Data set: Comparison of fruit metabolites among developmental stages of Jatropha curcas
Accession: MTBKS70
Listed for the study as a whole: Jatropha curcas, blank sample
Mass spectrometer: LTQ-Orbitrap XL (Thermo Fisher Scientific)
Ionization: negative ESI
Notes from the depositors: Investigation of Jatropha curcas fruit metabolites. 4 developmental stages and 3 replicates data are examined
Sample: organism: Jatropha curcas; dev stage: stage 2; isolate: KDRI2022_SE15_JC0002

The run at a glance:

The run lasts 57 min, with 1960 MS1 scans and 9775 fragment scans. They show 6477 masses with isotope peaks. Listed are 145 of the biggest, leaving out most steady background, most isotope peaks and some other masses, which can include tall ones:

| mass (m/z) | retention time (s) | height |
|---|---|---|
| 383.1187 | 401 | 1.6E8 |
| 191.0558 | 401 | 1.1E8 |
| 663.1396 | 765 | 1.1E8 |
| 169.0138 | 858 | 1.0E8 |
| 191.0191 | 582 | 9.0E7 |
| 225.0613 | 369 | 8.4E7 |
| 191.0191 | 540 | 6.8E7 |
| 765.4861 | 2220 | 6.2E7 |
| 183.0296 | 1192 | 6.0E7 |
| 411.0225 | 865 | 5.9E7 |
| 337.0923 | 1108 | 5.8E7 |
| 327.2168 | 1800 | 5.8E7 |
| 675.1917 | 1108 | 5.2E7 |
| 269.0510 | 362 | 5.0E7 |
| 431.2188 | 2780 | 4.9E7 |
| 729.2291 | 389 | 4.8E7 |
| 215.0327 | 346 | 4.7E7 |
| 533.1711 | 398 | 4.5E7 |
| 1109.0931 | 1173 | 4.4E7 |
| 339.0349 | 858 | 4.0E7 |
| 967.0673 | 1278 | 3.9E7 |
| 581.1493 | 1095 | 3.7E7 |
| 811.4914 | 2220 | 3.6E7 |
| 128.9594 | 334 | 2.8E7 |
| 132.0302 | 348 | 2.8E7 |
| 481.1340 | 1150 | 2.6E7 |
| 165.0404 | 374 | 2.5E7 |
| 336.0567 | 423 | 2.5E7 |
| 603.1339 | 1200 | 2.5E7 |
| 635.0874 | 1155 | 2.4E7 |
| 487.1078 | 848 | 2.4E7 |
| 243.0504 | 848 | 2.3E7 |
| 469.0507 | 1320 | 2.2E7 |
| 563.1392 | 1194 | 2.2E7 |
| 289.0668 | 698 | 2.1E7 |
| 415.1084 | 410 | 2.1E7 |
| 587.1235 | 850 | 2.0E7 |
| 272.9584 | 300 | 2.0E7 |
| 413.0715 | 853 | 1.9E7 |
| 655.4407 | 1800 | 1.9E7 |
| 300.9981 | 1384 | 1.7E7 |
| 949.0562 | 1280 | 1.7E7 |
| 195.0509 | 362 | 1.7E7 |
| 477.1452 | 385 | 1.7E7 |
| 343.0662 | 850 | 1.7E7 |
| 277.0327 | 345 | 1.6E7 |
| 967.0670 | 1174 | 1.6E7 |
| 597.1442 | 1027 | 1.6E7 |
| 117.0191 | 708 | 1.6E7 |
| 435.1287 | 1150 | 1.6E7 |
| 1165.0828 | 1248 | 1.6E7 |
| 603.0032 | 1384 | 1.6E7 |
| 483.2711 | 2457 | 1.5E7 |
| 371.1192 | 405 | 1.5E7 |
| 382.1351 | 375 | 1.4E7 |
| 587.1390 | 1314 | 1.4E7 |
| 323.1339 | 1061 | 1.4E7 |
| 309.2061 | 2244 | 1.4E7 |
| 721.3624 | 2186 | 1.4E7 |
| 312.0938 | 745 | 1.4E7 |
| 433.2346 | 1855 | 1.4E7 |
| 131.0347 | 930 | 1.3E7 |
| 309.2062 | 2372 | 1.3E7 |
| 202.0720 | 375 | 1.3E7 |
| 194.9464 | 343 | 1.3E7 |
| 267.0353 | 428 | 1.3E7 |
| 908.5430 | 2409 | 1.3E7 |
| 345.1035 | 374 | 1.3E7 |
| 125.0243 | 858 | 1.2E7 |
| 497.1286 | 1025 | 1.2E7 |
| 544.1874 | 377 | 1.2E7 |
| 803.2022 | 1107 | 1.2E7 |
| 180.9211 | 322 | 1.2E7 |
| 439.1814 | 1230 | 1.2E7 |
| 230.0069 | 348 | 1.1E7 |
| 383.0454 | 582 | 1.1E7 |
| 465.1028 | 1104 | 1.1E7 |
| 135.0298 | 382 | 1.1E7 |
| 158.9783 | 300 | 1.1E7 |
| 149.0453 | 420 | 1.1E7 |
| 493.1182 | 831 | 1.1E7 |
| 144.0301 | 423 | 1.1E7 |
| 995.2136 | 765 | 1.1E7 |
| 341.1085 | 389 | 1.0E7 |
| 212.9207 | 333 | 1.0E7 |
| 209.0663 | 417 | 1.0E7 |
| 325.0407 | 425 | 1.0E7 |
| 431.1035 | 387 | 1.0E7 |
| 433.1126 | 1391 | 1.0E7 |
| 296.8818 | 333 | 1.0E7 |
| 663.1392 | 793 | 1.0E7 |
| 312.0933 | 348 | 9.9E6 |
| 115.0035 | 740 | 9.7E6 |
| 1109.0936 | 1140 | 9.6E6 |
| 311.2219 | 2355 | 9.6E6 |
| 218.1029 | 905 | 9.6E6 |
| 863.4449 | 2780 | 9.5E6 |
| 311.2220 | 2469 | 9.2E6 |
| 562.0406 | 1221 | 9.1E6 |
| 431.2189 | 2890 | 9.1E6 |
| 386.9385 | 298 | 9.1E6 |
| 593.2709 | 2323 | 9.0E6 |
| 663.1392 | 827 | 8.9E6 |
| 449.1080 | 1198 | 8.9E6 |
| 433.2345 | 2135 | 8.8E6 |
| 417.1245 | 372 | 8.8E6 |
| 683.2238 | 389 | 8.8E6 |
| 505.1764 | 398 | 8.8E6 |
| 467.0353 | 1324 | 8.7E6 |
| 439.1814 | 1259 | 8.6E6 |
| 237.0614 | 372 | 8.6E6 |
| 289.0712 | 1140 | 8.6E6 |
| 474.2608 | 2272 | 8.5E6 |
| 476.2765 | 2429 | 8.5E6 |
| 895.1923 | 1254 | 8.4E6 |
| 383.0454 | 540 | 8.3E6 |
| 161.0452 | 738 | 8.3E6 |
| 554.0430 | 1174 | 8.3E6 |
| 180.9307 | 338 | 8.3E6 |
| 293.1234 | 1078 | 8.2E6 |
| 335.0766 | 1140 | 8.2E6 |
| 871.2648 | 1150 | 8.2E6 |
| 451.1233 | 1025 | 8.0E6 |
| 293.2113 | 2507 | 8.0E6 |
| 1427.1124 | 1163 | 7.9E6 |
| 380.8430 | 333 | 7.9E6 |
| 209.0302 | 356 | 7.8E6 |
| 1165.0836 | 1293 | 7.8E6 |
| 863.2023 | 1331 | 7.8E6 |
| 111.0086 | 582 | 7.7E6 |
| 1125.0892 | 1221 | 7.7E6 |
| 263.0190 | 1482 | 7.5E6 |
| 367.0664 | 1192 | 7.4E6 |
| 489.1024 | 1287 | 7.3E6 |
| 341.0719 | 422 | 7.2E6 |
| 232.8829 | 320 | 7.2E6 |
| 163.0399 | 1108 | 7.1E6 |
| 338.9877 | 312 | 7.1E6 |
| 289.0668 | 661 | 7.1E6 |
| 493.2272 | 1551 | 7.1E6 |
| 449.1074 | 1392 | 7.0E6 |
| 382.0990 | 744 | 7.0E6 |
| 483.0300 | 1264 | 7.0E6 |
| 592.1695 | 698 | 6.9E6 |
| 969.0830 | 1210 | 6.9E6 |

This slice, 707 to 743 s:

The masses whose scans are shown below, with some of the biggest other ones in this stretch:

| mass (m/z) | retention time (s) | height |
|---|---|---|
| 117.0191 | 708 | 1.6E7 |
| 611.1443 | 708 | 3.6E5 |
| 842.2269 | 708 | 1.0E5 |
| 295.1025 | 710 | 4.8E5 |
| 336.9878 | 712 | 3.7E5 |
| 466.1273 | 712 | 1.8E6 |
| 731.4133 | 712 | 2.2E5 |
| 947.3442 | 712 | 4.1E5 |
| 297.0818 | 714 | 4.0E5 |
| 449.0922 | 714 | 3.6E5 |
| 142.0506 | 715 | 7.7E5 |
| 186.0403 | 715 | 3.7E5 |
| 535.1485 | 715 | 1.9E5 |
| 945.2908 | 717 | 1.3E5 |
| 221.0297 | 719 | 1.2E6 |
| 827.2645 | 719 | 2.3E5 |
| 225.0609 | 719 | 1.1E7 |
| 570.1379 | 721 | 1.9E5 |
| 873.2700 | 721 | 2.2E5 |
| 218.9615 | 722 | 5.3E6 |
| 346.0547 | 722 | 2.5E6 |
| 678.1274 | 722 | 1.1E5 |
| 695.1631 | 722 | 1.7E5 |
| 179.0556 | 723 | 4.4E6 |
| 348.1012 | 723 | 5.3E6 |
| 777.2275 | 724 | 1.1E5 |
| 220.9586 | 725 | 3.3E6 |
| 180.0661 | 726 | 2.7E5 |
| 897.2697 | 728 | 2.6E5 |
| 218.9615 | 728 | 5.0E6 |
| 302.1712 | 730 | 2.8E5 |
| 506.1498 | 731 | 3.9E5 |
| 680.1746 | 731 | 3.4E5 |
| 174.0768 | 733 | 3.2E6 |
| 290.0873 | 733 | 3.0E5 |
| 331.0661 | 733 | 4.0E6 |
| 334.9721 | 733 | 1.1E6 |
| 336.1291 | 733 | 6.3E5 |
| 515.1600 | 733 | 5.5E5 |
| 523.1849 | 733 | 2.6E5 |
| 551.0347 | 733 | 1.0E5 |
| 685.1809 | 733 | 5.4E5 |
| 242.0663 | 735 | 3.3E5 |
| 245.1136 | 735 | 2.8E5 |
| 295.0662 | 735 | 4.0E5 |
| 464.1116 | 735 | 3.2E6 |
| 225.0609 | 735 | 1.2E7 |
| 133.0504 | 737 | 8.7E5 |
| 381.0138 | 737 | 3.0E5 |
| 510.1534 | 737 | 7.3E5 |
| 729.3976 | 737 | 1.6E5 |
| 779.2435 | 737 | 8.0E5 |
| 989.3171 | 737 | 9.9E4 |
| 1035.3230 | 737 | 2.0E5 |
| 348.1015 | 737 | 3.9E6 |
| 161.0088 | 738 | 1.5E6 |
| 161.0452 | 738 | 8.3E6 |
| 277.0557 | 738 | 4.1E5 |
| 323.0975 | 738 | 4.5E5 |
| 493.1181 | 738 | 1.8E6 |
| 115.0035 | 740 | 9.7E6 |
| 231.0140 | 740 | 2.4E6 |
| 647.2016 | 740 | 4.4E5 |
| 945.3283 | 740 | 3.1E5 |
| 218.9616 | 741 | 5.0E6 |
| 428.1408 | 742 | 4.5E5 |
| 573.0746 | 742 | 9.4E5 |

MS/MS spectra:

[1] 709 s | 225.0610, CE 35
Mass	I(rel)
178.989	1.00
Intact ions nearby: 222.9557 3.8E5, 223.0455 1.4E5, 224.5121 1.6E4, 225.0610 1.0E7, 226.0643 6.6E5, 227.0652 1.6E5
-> Best ion formula, uncertain: C7H13O8-. This scan alone may not settle the call. Much of the strong signal is not assigned to this ion.

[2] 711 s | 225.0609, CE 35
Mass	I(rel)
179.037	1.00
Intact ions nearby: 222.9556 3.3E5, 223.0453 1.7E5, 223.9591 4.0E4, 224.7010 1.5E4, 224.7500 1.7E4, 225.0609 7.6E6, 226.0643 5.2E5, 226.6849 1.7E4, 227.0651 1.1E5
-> Best ion formula, uncertain: C7H13O8-. This scan alone may not settle the call. Much of the strong signal is not assigned to this ion.

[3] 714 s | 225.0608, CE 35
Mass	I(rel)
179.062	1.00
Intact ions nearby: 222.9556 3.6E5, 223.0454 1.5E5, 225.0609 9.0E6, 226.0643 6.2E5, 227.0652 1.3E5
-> Best ion formula, uncertain: C7H13O8-. This ion alone may not settle the call. Much of the strong signal is not assigned to this ion.

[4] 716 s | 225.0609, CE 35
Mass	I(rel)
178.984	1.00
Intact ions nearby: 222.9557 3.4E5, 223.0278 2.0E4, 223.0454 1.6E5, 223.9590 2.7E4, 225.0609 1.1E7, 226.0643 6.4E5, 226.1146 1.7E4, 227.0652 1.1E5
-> Best ion formula, uncertain: C7H13O8-. This ion alone may not settle the call. Much of the strong signal is not assigned to this ion.

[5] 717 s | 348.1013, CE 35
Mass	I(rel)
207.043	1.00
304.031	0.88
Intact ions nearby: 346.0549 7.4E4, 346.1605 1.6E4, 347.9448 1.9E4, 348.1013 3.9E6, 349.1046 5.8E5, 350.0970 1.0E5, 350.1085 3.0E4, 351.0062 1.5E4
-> [M-H]- of C16H19N3O4S; a weak lead is Ampicillin, CC1(C)SC2C(NC(=O)C(N)c3ccccc3)C(=O)N2C1C(=O)O or something close to it. This scan alone may not settle the call. Estimated probability 0.56.

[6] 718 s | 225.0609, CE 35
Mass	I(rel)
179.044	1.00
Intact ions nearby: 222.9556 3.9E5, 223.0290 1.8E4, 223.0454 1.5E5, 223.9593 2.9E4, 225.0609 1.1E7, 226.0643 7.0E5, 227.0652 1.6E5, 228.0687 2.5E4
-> Best ion formula, uncertain: C7H13O8-. This ion alone may not settle the call. Much of the strong signal is not assigned to this ion.

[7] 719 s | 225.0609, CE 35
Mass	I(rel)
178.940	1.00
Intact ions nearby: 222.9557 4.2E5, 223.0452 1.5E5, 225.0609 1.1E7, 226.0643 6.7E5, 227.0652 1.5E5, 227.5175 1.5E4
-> Best ion formula, uncertain: C7H13O8-. This ion alone may not settle the call. Much of the strong signal is not assigned to this ion.

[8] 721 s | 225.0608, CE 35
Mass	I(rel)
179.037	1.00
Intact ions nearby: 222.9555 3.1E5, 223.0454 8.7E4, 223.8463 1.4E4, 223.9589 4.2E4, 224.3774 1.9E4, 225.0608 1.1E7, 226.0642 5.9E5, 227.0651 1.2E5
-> Best ion formula, uncertain: C7H13O8-. This ion alone may not settle the call. Much of the strong signal is not assigned to this ion.

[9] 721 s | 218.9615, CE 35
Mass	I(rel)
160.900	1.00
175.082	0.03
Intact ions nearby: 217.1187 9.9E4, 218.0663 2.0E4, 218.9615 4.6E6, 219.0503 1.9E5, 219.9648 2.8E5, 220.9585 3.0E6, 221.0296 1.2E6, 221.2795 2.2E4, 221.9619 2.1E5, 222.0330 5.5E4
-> Composition C8H5Cl2O3-; not identified further. This scan alone may not settle the call. Much of the strong signal is not assigned to this ion.

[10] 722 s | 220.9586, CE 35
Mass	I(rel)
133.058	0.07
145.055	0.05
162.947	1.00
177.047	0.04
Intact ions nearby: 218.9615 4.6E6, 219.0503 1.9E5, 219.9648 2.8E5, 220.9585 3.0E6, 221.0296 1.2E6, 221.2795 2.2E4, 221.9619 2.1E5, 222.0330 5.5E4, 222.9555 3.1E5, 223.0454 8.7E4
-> Composition C8H5Cl2O3-; not identified further. What was isolated is the M+2 isotope of that ion.

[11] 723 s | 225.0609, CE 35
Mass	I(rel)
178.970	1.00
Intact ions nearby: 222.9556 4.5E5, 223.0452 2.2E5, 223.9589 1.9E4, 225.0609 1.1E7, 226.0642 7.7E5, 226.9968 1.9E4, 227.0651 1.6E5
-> Best ion formula, uncertain: C7H13O8-. This ion alone may not settle the call. Much of the strong signal is not assigned to this ion.

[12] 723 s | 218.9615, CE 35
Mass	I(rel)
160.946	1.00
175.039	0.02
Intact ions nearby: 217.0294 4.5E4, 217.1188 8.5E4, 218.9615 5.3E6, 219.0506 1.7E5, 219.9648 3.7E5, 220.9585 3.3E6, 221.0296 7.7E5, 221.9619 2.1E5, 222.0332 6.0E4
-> Best ion formula, uncertain: C8H5Cl2O3-. This scan alone may not settle the call. Much of the strong signal is not assigned to this ion.

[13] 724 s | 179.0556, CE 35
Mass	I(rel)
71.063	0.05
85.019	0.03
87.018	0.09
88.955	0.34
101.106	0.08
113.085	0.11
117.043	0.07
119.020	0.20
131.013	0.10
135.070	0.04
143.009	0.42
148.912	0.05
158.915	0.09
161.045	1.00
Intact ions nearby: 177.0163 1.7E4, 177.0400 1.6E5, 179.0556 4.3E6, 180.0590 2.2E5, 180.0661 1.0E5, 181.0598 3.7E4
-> Best ion formula, uncertain: C6H11O6-. Much of the strong signal is not assigned to this ion.

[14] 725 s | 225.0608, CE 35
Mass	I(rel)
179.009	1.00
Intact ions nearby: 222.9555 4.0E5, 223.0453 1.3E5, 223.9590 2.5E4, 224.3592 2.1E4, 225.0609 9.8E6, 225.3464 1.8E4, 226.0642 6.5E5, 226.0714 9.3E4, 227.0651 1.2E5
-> Best ion formula, uncertain: C7H13O8-. This ion alone may not settle the call. Much of the strong signal is not assigned to this ion.

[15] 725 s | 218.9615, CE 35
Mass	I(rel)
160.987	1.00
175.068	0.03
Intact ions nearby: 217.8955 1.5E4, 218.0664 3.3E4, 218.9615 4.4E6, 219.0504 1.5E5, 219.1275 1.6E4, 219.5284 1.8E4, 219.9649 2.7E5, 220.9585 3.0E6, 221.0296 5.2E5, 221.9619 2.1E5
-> Best ion formula, uncertain: C8H5Cl2O3-. This scan alone may not settle the call. Much of the strong signal is not assigned to this ion.

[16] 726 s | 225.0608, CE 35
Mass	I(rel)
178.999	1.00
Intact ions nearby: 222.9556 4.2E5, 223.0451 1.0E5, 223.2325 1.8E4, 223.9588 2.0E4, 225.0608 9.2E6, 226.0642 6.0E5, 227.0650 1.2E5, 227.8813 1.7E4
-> Best ion formula, uncertain: C7H13O8-. This ion alone may not settle the call. Much of the strong signal is not assigned to this ion.

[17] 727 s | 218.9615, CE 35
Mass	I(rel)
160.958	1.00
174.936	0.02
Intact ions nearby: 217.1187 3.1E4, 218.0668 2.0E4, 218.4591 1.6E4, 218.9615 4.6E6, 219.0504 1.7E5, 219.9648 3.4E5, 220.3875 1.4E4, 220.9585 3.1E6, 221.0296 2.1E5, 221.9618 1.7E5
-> Best ion formula, uncertain: C8H5Cl2O3-. Much of the strong signal is not assigned to this ion.

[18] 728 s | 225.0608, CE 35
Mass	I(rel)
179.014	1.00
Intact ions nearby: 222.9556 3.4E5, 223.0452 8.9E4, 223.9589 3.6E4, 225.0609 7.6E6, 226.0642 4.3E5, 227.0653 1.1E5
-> Best ion formula, uncertain: C7H13O8-. This ion alone may not settle the call. Much of the strong signal is not assigned to this ion.

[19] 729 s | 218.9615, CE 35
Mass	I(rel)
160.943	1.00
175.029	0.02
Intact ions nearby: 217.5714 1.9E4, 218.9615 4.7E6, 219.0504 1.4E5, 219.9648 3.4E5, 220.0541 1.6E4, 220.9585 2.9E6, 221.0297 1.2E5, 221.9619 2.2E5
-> Best ion formula, uncertain: C8H5Cl2O3-. Much of the strong signal is not assigned to this ion.

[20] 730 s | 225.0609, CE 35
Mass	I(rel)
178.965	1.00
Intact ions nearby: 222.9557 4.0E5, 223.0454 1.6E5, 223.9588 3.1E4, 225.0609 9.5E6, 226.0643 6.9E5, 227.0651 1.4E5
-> Best ion formula, uncertain: C7H13O8-. This ion alone may not settle the call. Much of the strong signal is not assigned to this ion.

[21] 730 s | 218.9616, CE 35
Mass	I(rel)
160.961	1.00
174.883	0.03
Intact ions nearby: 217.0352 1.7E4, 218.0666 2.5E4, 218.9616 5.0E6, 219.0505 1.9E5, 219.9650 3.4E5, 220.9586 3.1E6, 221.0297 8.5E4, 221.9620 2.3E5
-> Composition C8H5Cl2O3-; not identified further. This scan alone may not settle the call. Much of the strong signal is not assigned to this ion.

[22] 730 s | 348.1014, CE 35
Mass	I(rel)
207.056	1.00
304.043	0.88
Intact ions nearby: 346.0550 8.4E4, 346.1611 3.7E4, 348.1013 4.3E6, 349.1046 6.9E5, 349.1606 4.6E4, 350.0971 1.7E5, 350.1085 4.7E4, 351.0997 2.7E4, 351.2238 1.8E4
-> [M-H]- of C16H19N3O4S; a weak lead is Ampicillin, CC1(C)SC2C(NC(=O)C(N)c3ccccc3)C(=O)N2C1C(=O)O or something close to it. This scan alone may not settle the call. Estimated probability 0.68.
Fragment ions: 207.056: C13H7N2O-

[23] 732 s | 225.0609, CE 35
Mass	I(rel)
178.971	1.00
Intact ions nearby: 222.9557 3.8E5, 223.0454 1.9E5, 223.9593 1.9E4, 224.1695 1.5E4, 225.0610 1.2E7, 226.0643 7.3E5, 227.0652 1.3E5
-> Best ion formula, uncertain: C7H13O8-. This ion alone may not settle the call. Much of the strong signal is not assigned to this ion.

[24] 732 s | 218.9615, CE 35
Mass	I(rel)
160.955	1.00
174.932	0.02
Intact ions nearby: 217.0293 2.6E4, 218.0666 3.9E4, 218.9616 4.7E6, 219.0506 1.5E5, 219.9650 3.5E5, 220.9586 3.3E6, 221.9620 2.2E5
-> [M-H]- of C8H6Cl2O3; a weak lead is 2,4-Dichlorophenoxyacetic acid, O=C(O)COc1ccc(Cl)cc1Cl or something close to it. Estimated probability 0.61.
Fragment ions: 160.955: C6H3Cl2O- loss of C2H2O2
Structure candidates for C8H6Cl2O3 [M-H]-, most likely first: 33% 2,4-Dichlorophenoxyacetic acid, O=C(O)COc1ccc(Cl)cc1Cl | 67% something else

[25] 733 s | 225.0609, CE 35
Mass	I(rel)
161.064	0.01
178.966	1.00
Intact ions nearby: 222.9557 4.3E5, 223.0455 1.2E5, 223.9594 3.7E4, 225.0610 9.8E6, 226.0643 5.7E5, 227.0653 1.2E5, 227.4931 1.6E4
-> Best ion formula, uncertain: C7H13O8-. This ion alone may not settle the call. Much of the strong signal is not assigned to this ion.

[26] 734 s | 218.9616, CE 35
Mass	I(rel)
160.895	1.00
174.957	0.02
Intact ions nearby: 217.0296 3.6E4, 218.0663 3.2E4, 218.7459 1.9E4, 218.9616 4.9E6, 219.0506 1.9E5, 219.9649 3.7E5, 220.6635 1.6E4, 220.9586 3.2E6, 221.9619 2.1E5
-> Composition C8H5Cl2O3-; not identified further. This scan alone may not settle the call. Much of the strong signal is not assigned to this ion.

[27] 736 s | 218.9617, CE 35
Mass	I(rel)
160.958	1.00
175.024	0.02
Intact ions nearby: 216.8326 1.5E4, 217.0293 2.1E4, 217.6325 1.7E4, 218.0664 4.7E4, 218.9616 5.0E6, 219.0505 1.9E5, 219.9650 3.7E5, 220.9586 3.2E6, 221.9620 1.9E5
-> [M-H]- of C8H6Cl2O3; a weak lead is 2,4-Dichlorophenoxyacetic acid, O=C(O)COc1ccc(Cl)cc1Cl or something close to it. Estimated probability 0.66. Likely class: Benzene and substituted derivatives.
Fragment ions: 160.958: C6H3Cl2O- loss of C2H2O2
Structure candidates for C8H6Cl2O3 [M-H]-, most likely first: 31% 2,4-Dichlorophenoxyacetic acid, O=C(O)COc1ccc(Cl)cc1Cl | 69% something else

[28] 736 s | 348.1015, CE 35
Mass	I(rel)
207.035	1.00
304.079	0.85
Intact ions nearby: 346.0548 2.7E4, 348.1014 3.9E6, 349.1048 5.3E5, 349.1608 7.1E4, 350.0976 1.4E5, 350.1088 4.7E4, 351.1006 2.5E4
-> [M-H]- of C16H19N3O4S; a weak lead is Ampicillin, CC1(C)SC2C(NC(=O)C(N)c3ccccc3)C(=O)N2C1C(=O)O or something close to it. This scan alone may not settle the call. Estimated probability 0.68.
Fragment ions: 304.079: C14H14N3O3S- loss of C2H4O

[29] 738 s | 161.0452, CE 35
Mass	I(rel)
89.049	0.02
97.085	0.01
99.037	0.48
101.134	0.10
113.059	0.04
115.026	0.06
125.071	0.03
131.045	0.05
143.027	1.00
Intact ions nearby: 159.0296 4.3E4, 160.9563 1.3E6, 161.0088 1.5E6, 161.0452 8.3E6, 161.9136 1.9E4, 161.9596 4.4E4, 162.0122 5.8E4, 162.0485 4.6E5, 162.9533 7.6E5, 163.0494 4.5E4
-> Best ion formula, uncertain: C6H9O5-. This scan alone may not settle the call. Much of the strong signal is not assigned to this ion.

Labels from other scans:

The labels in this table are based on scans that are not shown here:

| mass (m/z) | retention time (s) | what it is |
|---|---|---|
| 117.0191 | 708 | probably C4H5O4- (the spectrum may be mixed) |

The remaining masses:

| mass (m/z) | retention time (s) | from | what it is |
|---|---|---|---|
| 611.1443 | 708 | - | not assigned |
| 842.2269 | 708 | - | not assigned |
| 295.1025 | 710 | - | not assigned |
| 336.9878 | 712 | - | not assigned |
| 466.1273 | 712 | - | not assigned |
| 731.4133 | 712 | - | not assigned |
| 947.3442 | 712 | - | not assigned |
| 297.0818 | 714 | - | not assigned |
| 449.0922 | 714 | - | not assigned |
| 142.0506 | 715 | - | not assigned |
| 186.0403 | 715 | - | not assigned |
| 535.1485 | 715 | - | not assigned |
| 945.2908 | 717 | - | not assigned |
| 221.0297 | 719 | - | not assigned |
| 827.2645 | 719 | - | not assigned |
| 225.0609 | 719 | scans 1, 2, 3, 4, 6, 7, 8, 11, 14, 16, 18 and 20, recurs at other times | tentatively C7H13O8- (the spectrum may be mixed) (perhaps background, or a peak's tail) |
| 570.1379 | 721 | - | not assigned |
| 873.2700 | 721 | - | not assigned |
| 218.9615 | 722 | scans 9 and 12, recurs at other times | probably C8H5Cl2O3- (the spectrum may be mixed) (perhaps background, or a peak's tail) |
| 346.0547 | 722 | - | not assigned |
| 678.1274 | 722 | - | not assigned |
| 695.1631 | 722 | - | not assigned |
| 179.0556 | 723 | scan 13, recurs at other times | tentatively C6H11O6- (the spectrum may be mixed) (perhaps background, or a peak's tail) |
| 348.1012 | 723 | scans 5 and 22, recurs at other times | tentatively Ampicillin or an isomer, C16H19N3O4S [M-H]- (perhaps background, or a peak's tail) |
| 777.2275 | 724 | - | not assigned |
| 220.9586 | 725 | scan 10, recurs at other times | perhaps an isotope peak of C8H5Cl2O3- (perhaps background, or a peak's tail) |
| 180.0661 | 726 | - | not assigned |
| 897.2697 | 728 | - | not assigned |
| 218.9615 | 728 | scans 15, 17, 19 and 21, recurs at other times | tentatively C8H5Cl2O3- (the spectrum may be mixed) (perhaps background, or a peak's tail) |
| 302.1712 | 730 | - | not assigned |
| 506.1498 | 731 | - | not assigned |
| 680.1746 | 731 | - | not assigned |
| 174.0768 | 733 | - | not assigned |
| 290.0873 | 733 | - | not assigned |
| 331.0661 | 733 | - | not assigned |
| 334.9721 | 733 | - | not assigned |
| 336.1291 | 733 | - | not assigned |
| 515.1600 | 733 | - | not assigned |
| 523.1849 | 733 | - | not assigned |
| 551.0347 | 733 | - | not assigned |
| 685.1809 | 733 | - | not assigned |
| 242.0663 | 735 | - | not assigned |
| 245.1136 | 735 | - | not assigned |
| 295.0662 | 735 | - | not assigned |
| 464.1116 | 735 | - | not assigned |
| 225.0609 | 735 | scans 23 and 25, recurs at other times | tentatively C7H13O8- (the spectrum may be mixed) (perhaps background, or a peak's tail) |
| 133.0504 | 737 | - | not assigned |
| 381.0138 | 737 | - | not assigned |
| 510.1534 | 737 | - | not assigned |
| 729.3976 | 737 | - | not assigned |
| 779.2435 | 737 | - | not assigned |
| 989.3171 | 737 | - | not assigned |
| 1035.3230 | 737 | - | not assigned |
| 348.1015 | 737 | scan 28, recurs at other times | tentatively Ampicillin or an isomer, C16H19N3O4S [M-H]- (perhaps background, or a peak's tail) |
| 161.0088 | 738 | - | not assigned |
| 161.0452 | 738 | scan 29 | tentatively C6H9O5- (the spectrum may be mixed) |
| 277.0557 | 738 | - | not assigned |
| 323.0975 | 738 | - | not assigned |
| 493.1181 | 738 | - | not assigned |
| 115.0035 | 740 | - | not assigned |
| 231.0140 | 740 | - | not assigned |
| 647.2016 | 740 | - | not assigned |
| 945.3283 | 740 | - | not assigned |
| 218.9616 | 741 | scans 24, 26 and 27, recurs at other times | tentatively 2,4-Dichlorophenoxyacetic acid or an isomer, C8H6Cl2O3 [M-H]- (perhaps background, or a peak's tail) |
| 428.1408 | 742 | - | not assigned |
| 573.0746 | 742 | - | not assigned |